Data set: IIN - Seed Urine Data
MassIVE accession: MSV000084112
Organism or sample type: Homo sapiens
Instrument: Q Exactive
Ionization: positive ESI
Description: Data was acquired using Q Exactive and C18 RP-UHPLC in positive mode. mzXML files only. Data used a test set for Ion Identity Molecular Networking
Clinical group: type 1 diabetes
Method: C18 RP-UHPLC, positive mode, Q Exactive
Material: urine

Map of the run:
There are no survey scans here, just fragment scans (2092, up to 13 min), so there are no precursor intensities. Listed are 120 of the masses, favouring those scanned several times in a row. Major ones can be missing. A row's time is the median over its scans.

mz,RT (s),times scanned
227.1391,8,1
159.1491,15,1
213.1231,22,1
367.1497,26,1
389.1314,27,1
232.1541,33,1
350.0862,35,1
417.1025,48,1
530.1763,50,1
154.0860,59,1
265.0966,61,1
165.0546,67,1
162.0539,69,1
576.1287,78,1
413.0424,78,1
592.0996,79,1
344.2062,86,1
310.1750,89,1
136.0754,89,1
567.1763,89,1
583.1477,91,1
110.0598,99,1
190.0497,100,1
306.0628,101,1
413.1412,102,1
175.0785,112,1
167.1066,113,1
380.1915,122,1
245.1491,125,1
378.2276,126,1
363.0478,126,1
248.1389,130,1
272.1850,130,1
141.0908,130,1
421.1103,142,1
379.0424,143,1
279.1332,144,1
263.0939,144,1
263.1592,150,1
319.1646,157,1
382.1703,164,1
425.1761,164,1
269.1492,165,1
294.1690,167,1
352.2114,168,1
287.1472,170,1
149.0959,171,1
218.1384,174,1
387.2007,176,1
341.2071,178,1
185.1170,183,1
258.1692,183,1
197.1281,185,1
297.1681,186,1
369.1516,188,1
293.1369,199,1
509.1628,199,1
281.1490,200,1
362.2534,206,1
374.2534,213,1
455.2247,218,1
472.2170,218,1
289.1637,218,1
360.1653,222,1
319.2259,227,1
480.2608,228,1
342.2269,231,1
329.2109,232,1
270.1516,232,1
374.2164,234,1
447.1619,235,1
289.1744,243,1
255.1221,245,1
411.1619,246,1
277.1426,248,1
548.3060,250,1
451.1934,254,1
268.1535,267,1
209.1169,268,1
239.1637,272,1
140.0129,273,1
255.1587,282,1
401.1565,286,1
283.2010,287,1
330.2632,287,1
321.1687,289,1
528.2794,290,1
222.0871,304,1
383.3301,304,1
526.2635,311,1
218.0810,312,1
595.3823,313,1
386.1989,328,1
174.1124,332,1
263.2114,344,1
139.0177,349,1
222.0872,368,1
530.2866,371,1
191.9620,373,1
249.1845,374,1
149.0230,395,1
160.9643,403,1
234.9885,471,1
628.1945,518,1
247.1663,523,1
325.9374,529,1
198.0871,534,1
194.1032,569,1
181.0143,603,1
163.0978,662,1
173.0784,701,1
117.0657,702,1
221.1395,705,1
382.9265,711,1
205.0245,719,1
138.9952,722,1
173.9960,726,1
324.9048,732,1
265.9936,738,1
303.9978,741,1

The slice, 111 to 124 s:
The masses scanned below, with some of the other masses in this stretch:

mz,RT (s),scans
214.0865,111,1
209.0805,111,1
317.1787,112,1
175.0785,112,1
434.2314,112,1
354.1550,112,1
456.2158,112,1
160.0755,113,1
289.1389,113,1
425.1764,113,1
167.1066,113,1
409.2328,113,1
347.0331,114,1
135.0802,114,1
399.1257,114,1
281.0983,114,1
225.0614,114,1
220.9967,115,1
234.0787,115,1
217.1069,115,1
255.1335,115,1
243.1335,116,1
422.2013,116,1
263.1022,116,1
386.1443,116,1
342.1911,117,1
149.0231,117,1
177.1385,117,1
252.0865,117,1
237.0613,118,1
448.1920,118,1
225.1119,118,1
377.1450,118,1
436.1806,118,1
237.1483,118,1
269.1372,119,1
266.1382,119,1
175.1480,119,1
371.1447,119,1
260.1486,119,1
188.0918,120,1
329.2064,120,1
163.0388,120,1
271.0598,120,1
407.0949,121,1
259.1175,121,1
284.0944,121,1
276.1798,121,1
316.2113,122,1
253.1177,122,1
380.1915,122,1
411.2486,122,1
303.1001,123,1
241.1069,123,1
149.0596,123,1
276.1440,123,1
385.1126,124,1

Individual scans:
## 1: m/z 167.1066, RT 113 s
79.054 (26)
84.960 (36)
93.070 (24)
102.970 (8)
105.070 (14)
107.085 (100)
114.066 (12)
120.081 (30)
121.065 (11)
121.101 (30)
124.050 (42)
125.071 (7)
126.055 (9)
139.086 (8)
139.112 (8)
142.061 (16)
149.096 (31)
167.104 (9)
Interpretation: Precursor loses H2O to 149.096, CH2O2 to 121.101, C2H6O to 121.065, C2H4O2 to 107.085. Low-mass fragments fit 149.096 C10H13O+, 139.112 C9H15O+, 139.086 C7H11N2O+, 125.071 C6H9N2O+, 124.050 C5H6N3O+, 121.101 C9H13+, 121.065 C8H9O+, 120.081 C8H10N+, 114.066 C4H8N3O+, 107.085 C8H11+, 105.070 C8H9+, 93.070 C7H9+, 79.054 C6H7+.

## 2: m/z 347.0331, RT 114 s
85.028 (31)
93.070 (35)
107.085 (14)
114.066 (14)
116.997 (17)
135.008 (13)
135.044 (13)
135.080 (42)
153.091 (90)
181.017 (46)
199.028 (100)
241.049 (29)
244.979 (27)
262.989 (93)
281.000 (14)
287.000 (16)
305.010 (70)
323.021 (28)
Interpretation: Low-mass fragments fit 135.080 C9H11O+, 114.066 C4H8N3O+, 107.085 C8H11+, 93.070 C7H9+, 85.028 C4H5O2+.

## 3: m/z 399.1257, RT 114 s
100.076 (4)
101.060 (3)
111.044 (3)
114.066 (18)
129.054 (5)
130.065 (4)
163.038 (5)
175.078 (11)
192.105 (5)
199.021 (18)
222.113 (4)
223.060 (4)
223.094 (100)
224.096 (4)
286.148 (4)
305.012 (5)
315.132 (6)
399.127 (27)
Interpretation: Tentative composition C16H24NaO10+. Confidence 0.81.
Annotated peaks: m/z 399.127 C16H24NaO10+ (precursor) | m/z 223.094 C10H16NaO4+ | m/z 223.060 C11H11O5+ | m/z 199.021 C6H8NaO6+ | m/z 163.038 C9H7O3+ | m/z 129.054 C6H9O3+

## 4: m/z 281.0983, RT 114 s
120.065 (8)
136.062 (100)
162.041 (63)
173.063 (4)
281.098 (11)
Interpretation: [M+H]+ of C10H12N6O4; best candidate, uncertain: 3-hydroxy-2-(7H-purin-6-ylcarbamoylamino)butanoic acid, CC(O)C(NC(=O)Nc1ncnc2nc[nH]c12)C(=O)O. Confidence 0.66.
Annotated peaks: m/z 281.098 C10H13N6O4+ (precursor) | m/z 162.041 C6H4N5O+ | m/z 136.062 C5H6N5+ | m/z 120.065 C4H10NO3+
Ranked candidates for C10H12N6O4 [M+H]+: 3-hydroxy-2-(7H-purin-6-ylcarbamoylamino)butanoic acid, CC(O)C(NC(=O)Nc1ncnc2nc[nH]c12)C(=O)O (66%) | none of these (34%)

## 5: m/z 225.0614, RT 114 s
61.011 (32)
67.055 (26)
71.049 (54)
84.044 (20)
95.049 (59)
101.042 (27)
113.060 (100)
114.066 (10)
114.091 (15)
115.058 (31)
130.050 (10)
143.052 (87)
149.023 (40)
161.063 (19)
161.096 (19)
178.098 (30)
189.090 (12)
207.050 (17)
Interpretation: Tentative composition C8H17O3S2+. Confidence 0.68.
Annotated peaks: m/z 207.050 C8H15O2S2+ | m/z 161.063 C7H13O2S+ | m/z 143.052 C7H11OS+ | m/z 115.058 C6H11S+ | m/z 113.060 C6H9O2+ | m/z 101.042 C5H9S+ | m/z 95.049 C6H7O+ | m/z 71.049 C4H7O+ | m/z 67.055 C5H7+ | m/z 61.011 C2H5S+

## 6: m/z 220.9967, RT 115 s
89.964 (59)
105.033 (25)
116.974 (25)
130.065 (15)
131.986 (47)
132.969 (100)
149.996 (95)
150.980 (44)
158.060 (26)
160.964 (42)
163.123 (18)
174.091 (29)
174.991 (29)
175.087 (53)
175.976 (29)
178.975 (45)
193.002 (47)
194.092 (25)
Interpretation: Reads as inorganic or metal-containing ion. Confidence 0.80.

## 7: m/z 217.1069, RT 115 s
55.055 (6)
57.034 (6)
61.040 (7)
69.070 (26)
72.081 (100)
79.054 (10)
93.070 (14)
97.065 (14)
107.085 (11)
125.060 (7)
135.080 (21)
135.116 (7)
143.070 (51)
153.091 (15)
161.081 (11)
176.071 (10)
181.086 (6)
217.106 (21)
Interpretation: Tentative composition C10H17O5+. Confidence 0.81.
Annotated peaks: m/z 217.106 C10H17O5+ (precursor) | m/z 181.086 C10H13O3+ | m/z 161.081 C7H13O4+ | m/z 153.091 C9H13O2+ | m/z 143.070 C7H11O3+ | m/z 135.080 C9H11O+ | m/z 125.060 C7H9O2+ | m/z 107.085 C8H11+ | m/z 97.065 C6H9O+ | m/z 93.070 C7H9+ | m/z 79.054 C6H7+ | m/z 69.070 C5H9+ | m/z 57.034 C3H5O+ | m/z 55.055 C4H7+

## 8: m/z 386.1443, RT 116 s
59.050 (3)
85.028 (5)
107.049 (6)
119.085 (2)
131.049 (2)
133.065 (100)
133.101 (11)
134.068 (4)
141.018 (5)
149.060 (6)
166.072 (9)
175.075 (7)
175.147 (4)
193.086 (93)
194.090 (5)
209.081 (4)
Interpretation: Likely formula C17H20O9 ([M+NH4]+, ion C17H24NO9+). This scan alone may not settle the call. Confidence 0.78.
Annotated peaks: m/z 193.086 C11H13O3+ | m/z 175.147 C13H19+ | m/z 175.075 C11H11O2+ | m/z 149.060 C9H9O2+ | m/z 141.018 C6H5O4+ | m/z 133.101 C10H13+ | m/z 133.065 C9H9O+ | m/z 107.049 C7H7O+ | m/z 85.028 C4H5O2+

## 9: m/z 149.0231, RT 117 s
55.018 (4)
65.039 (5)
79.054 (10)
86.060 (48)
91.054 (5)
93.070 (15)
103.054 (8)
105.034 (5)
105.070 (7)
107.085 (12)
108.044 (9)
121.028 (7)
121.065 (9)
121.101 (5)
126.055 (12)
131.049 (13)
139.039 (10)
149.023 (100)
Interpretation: Tentative composition C8H5O3+.

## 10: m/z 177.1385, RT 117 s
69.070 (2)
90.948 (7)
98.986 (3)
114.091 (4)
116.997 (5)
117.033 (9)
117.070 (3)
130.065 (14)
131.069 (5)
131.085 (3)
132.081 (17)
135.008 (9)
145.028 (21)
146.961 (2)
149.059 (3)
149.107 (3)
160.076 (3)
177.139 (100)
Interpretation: Likely formula C11H16N2 ([M+H]+, ion C11H17N2+).

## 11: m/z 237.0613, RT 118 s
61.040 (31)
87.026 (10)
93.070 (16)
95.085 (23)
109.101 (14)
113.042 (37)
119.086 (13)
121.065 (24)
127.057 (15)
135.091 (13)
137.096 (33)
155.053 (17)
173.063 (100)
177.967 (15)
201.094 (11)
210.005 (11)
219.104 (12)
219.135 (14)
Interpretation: Formula candidates: C9H17O3S2+ 0.21.

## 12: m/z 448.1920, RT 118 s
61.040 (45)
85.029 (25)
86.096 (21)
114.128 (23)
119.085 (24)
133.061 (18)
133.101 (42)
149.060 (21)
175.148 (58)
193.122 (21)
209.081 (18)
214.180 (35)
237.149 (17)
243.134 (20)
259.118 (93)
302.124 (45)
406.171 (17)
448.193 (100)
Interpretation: Tentative composition C19H26N7O6+. Confidence 0.57.
Annotated peaks: m/z 448.193 C19H26N7O6+ (precursor) | m/z 406.171 C18H24N5O6+ | m/z 302.124 C14H16N5O3+ | m/z 243.134 C11H19N2O4+ | m/z 237.149 C14H21O3+ | m/z 193.122 C12H17O2+ | m/z 175.148 C13H19+ | m/z 149.060 C9H9O2+ | m/z 133.101 C10H13+ | m/z 133.061 C4H9N2O3+ | m/z 119.085 C9H11+ | m/z 114.128 C7H16N+ | m/z 86.096 C5H12N+ | m/z 85.029 C4H5O2+
Ranked candidates for C19H25N7O6 [M+H]+: NC1=NC2NCC(CNc3ccc(C(=O)NC(CCC(=O)O)C(=O)O)cc3)NC2C(=O)N1 (20%) | none of these (80%)

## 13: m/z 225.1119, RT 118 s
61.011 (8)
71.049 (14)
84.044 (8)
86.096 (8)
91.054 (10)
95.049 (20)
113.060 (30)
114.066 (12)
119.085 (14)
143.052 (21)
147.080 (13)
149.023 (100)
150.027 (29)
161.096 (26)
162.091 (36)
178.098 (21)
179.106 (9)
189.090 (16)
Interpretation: Likely formula C12H16O4 ([M+H]+, ion C12H17O4+). Much of the strong signal is not assigned to this ion.

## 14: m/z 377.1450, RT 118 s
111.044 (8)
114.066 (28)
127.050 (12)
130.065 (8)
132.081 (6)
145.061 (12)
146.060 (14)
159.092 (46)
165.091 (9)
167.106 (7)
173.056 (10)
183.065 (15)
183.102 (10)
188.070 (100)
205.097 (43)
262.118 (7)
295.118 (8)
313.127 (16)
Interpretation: [M+H]+ of C17H20N4O6; probably NC(CC(=O)O)C(=O)NCC(=O)NC(Cc1c[nH]c2ccccc12)C(=O)O or a near isomer. Confidence 0.75.
Annotated peaks: m/z 313.127 C13H19N3O6+• | m/z 262.118 C13H16N3O3+ | m/z 205.097 C11H13N2O2+ | m/z 188.070 C11H10NO2+ | m/z 183.102 C10H15O3+ | m/z 183.065 C9H11O4+ | m/z 173.056 C6H9N2O4+ | m/z 167.106 C10H15O2+ | m/z 165.091 C10H13O2+ | m/z 159.092 C10H11N2+ | m/z 146.060 C9H8NO+ | m/z 145.061 C5H9N2O3+ | m/z 132.081 C9H10N+ | m/z 130.065 C9H8N+ | m/z 127.050 C5H7N2O2+ | m/z 114.066 C4H8N3O+ | m/z 111.044 C6H7O2+

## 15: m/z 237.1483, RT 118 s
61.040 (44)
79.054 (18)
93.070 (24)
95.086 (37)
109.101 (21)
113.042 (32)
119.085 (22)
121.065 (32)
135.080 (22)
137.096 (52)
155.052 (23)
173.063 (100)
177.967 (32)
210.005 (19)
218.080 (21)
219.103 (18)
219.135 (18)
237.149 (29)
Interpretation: Ion formula C14H21O3+; adduct and structure open. Confidence 1.00.
Annotated peaks: m/z 237.149 C14H21O3+ (precursor) | m/z 137.096 C9H13O+ | m/z 135.080 C9H11O+ | m/z 121.065 C8H9O+ | m/z 119.085 C9H11+ | m/z 109.101 C8H13+ | m/z 95.086 C7H11+ | m/z 93.070 C7H9+ | m/z 79.054 C6H7+

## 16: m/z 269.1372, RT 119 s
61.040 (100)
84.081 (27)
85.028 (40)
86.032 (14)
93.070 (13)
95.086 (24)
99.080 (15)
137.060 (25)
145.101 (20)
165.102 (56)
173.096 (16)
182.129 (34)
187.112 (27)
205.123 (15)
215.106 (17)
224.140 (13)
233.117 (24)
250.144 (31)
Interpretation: Precursor loses 2 H2O to 233.117, 3 H2O to 215.106. Low-mass fragments fit 165.102 C9H13N2O+, 145.101 C11H13+, 99.080 C6H11O+, 95.086 C7H11+, 93.070 C7H9+, 85.028 C4H5O2+, 84.081 C5H10N+.

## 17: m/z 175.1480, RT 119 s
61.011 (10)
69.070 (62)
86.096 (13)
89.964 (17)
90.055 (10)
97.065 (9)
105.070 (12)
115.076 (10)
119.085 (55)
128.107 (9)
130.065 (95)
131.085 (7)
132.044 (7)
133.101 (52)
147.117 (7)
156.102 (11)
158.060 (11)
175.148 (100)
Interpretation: Precursor loses C3H6 to 133.101, C4H8 to 119.085. Low-mass fragments fit 147.117 C11H15+, 133.101 C10H13+, 131.085 C10H11+, 119.085 C9H11+, 105.070 C8H9+, 69.070 C5H9+.

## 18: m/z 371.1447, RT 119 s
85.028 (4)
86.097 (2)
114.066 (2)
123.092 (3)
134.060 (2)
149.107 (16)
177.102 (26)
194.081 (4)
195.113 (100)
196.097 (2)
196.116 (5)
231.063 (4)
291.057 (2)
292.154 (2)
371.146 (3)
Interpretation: Precursor loses C6H8O6 to 195.113. Low-mass fragments fit 149.107 C9H13N2+.

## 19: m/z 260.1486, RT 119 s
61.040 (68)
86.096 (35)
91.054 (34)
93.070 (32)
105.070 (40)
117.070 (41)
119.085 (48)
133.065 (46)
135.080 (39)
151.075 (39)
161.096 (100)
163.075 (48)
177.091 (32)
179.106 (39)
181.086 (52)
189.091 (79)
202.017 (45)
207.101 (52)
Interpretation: Ion formula C12H22NO5+; adduct and structure open. Confidence 0.99.
Annotated peaks: m/z 207.101 C12H15O3+ | m/z 189.091 C12H13O2+ | m/z 181.086 C10H13O3+ | m/z 179.106 C11H15O2+ | m/z 177.091 C11H13O2+ | m/z 163.075 C10H11O2+ | m/z 161.096 C11H13O+ | m/z 151.075 C9H11O2+ | m/z 135.080 C9H11O+ | m/z 133.065 C9H9O+ | m/z 119.085 C9H11+ | m/z 117.070 C9H9+ | m/z 105.070 C8H9+ | m/z 93.070 C7H9+ | m/z 91.054 C7H7+

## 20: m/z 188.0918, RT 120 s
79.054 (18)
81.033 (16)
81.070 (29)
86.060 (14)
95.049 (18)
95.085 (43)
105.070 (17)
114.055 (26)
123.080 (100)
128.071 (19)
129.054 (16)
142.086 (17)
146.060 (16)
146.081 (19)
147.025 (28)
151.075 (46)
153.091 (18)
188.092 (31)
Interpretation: Likely formula C8H13NO4 ([M+H]+, ion C8H14NO4+).

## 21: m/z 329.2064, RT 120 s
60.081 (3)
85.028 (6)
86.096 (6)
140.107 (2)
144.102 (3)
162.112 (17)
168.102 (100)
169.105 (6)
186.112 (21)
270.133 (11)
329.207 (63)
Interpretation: Likely formula C16H28N2O5 ([M+H]+, ion C16H29N2O5+). Confidence 0.82.
Annotated peaks: m/z 329.207 C16H29N2O5+ (precursor) | m/z 270.133 C13H20NO5+ | m/z 186.112 C9H16NO3+ | m/z 168.102 C9H14NO2+ | m/z 162.112 C7H16NO3+ | m/z 86.096 C5H12N+ | m/z 85.028 C4H5O2+
Ranked candidates for C16H28N2O5 [M+H]+: C[N+](C)(C)CC(CC(=O)[O-])OC(=O)CCC(=O)N1CCCCC1 (in silico) (18%) | none of these (82%)

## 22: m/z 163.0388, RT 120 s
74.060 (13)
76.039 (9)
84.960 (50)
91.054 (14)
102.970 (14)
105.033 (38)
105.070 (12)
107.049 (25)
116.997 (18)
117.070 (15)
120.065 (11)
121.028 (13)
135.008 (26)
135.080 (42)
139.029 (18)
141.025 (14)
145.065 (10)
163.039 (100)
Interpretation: Precursor loses C2H4 to 135.008, C2H2O to 121.028, C2H6O to 116.997. Low-mass fragments fit 107.049 C7H7O+, 91.054 C7H7+, 74.060 C3H8NO+.

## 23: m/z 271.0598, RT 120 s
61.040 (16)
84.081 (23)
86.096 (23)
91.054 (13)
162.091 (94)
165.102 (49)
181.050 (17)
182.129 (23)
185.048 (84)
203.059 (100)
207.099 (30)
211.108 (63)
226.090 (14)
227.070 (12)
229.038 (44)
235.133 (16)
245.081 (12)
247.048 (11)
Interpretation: Precursor loses CO2 to 227.070. Low-mass fragments fit 91.054 C7H7+, 86.096 C5H12N+, 84.081 C5H10N+.

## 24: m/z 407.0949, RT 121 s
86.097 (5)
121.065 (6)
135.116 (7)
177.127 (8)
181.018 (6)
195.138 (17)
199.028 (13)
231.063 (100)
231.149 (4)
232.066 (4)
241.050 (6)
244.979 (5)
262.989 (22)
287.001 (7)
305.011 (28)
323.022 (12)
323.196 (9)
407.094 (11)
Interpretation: Likely formula C17H20O10 ([M+Na]+, ion C17H20NaO10+). Confidence 0.78.
Annotated peaks: m/z 407.094 C17H20NaO10+ (precursor) | m/z 287.001 C8H8NaO10+ | m/z 241.050 C14H9O4+ | m/z 231.063 C11H12NaO4+ | m/z 177.127 C12H17O+ | m/z 135.116 C10H15+ | m/z 121.065 C8H9O+

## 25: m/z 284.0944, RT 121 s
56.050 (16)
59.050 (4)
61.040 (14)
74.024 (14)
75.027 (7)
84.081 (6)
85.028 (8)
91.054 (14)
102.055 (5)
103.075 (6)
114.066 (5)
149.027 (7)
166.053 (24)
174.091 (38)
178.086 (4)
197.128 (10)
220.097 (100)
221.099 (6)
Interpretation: Likely formula C13H17NO4S ([M+H]+, ion C13H18NO4S+). Confidence 0.98. Class: Carboxylic acids and derivatives.
Annotated peaks: m/z 220.097 C12H14NO3+ | m/z 178.086 C10H12NO2+ | m/z 174.091 C11H12NO+ | m/z 166.053 C5H12NO3S+ | m/z 149.027 C5H9O3S+ | m/z 103.075 C5H11O2+ | m/z 102.055 C4H8NO2+ | m/z 91.054 C7H7+ | m/z 85.028 C4H5O2+ | m/z 84.081 C5H10N+ | m/z 74.024 C2H4NO2+ | m/z 59.050 C3H7O+ | m/z 56.050 C3H6N+
Ranked candidates for C13H17NO4S [M+H]+: 4-methylsulfinyl-2-[(2-phenylacetyl)amino]butanoic acid, CS(=O)CCC(NC(=O)Cc1ccccc1)C(=O)O (in silico) (22%) | none of these (78%)

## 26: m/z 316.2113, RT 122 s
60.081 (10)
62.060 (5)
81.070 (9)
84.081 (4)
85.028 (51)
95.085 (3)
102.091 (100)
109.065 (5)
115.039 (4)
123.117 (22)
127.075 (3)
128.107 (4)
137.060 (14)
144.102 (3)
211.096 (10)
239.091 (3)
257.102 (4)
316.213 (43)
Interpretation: [M+H]+ of CAR 9:1;O, C16H29NO5 (rule-based lipid annotation). The places of the oxygens and of any double bond are not determined.
Annotated peaks: m/z 316.213 C16H30NO5+ (precursor) | m/z 137.060 C8H9O2+ | m/z 123.117 C9H15+ | m/z 109.065 C7H9O+ | m/z 102.091 C5H12NO+ | m/z 85.028 C4H5O2+ | m/z 84.081 C5H10N+ | m/z 81.070 C6H9+ | m/z 62.060 C2H8NO+ | m/z 60.081 C3H10N+

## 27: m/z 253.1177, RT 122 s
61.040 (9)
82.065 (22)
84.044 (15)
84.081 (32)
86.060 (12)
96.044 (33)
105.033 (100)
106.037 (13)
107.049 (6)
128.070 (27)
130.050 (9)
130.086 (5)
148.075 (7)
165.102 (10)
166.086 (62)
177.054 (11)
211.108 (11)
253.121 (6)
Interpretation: Likely formula C12H16N2O4 ([M+H]+, ion C12H17N2O4+). Confidence 0.86. Class: Carboxylic acids and derivatives.
Annotated peaks: m/z 253.121 C12H17N2O4+ (precursor) | m/z 211.108 C10H15N2O3+ | m/z 177.054 C10H9O3+ | m/z 166.086 C9H12NO2+ | m/z 165.102 C9H13N2O+ | m/z 148.075 C9H10NO+ | m/z 130.086 C6H12NO2+ | m/z 130.050 C5H8NO3+ | m/z 128.070 C6H10NO2+ | m/z 107.049 C7H7O+ | m/z 105.033 C7H5O+ | m/z 96.044 C5H6NO+ | m/z 86.060 C4H8NO+ | m/z 84.081 C5H10N+ | m/z 84.044 C4H6NO+ | m/z 82.065 C5H8N+

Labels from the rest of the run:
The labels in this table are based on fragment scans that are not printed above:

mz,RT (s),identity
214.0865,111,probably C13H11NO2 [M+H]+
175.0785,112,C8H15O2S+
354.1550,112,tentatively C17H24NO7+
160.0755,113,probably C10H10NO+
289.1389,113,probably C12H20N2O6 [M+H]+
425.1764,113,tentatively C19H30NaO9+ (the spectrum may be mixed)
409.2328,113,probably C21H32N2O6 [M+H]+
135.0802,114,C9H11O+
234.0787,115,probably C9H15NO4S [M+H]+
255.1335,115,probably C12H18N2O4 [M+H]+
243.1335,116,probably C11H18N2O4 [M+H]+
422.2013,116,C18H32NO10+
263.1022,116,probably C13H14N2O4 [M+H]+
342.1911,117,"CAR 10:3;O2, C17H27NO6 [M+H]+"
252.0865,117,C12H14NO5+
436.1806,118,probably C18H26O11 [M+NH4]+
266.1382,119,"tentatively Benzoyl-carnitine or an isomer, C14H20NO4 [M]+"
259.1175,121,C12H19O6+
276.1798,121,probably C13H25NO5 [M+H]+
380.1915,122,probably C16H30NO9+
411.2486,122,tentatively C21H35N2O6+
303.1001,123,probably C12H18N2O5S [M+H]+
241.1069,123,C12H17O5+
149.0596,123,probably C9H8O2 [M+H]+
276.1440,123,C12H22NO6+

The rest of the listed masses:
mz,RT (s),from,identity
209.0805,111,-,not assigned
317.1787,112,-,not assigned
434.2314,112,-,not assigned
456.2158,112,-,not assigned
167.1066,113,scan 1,not assigned
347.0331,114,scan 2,not assigned
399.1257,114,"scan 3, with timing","tentatively C16H24NaO10+, though it may just be [M+Na]+ of the molecule that gives 377.1450 (C17H20N4O6)"
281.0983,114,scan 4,"tentatively 3-hydroxy-2-(7H-purin-6-ylcarbamoylamino)butanoic acid, C10H12N6O4 [M+H]+"
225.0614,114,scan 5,tentatively C8H17O3S2+
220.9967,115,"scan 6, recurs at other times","probably an inorganic or metal-containing ion (perhaps background, or a peak's tail)"
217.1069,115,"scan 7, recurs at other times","tentatively C10H17O5+ (perhaps background, or a peak's tail)"
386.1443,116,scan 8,probably C17H20O9 [M+NH4]+
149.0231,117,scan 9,tentatively C8H5O3+
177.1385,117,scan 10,probably C11H16N2 [M+H]+
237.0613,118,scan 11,not assigned
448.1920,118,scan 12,tentatively C19H26N7O6+
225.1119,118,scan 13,probably C12H16O4 [M+H]+ (the spectrum may be mixed)
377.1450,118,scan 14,"likely NC(CC(=O)O)C(=O)NCC(=O)NC(Cc1c[nH]c2ccccc12)C(=O)O or an isomer, C17H20N4O6 [M+H]+"
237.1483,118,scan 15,C14H21O3+
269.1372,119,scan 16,not assigned
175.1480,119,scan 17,not assigned
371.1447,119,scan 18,not assigned
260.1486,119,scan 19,C12H22NO5+
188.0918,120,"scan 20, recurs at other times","probably C8H13NO4 [M+H]+ (perhaps background, or a peak's tail)"
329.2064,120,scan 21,probably C16H28N2O5 [M+H]+
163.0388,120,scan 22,not assigned
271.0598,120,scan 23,not assigned
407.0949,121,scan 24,probably C17H20O10 [M+Na]+
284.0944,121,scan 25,probably C13H17NO4S [M+H]+
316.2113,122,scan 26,"CAR 9:1;O, C16H29NO5 [M+H]+"
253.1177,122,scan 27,probably C12H16N2O4 [M+H]+
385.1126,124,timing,probably [M+H]+ of the molecule that gives 407.0949 (C17H20O10)

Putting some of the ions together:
- At 121 s, 2 masses probably come from one molecule, C17H20O10: 407.0949 [M+Na]+ and 385.1126 [M+H]+.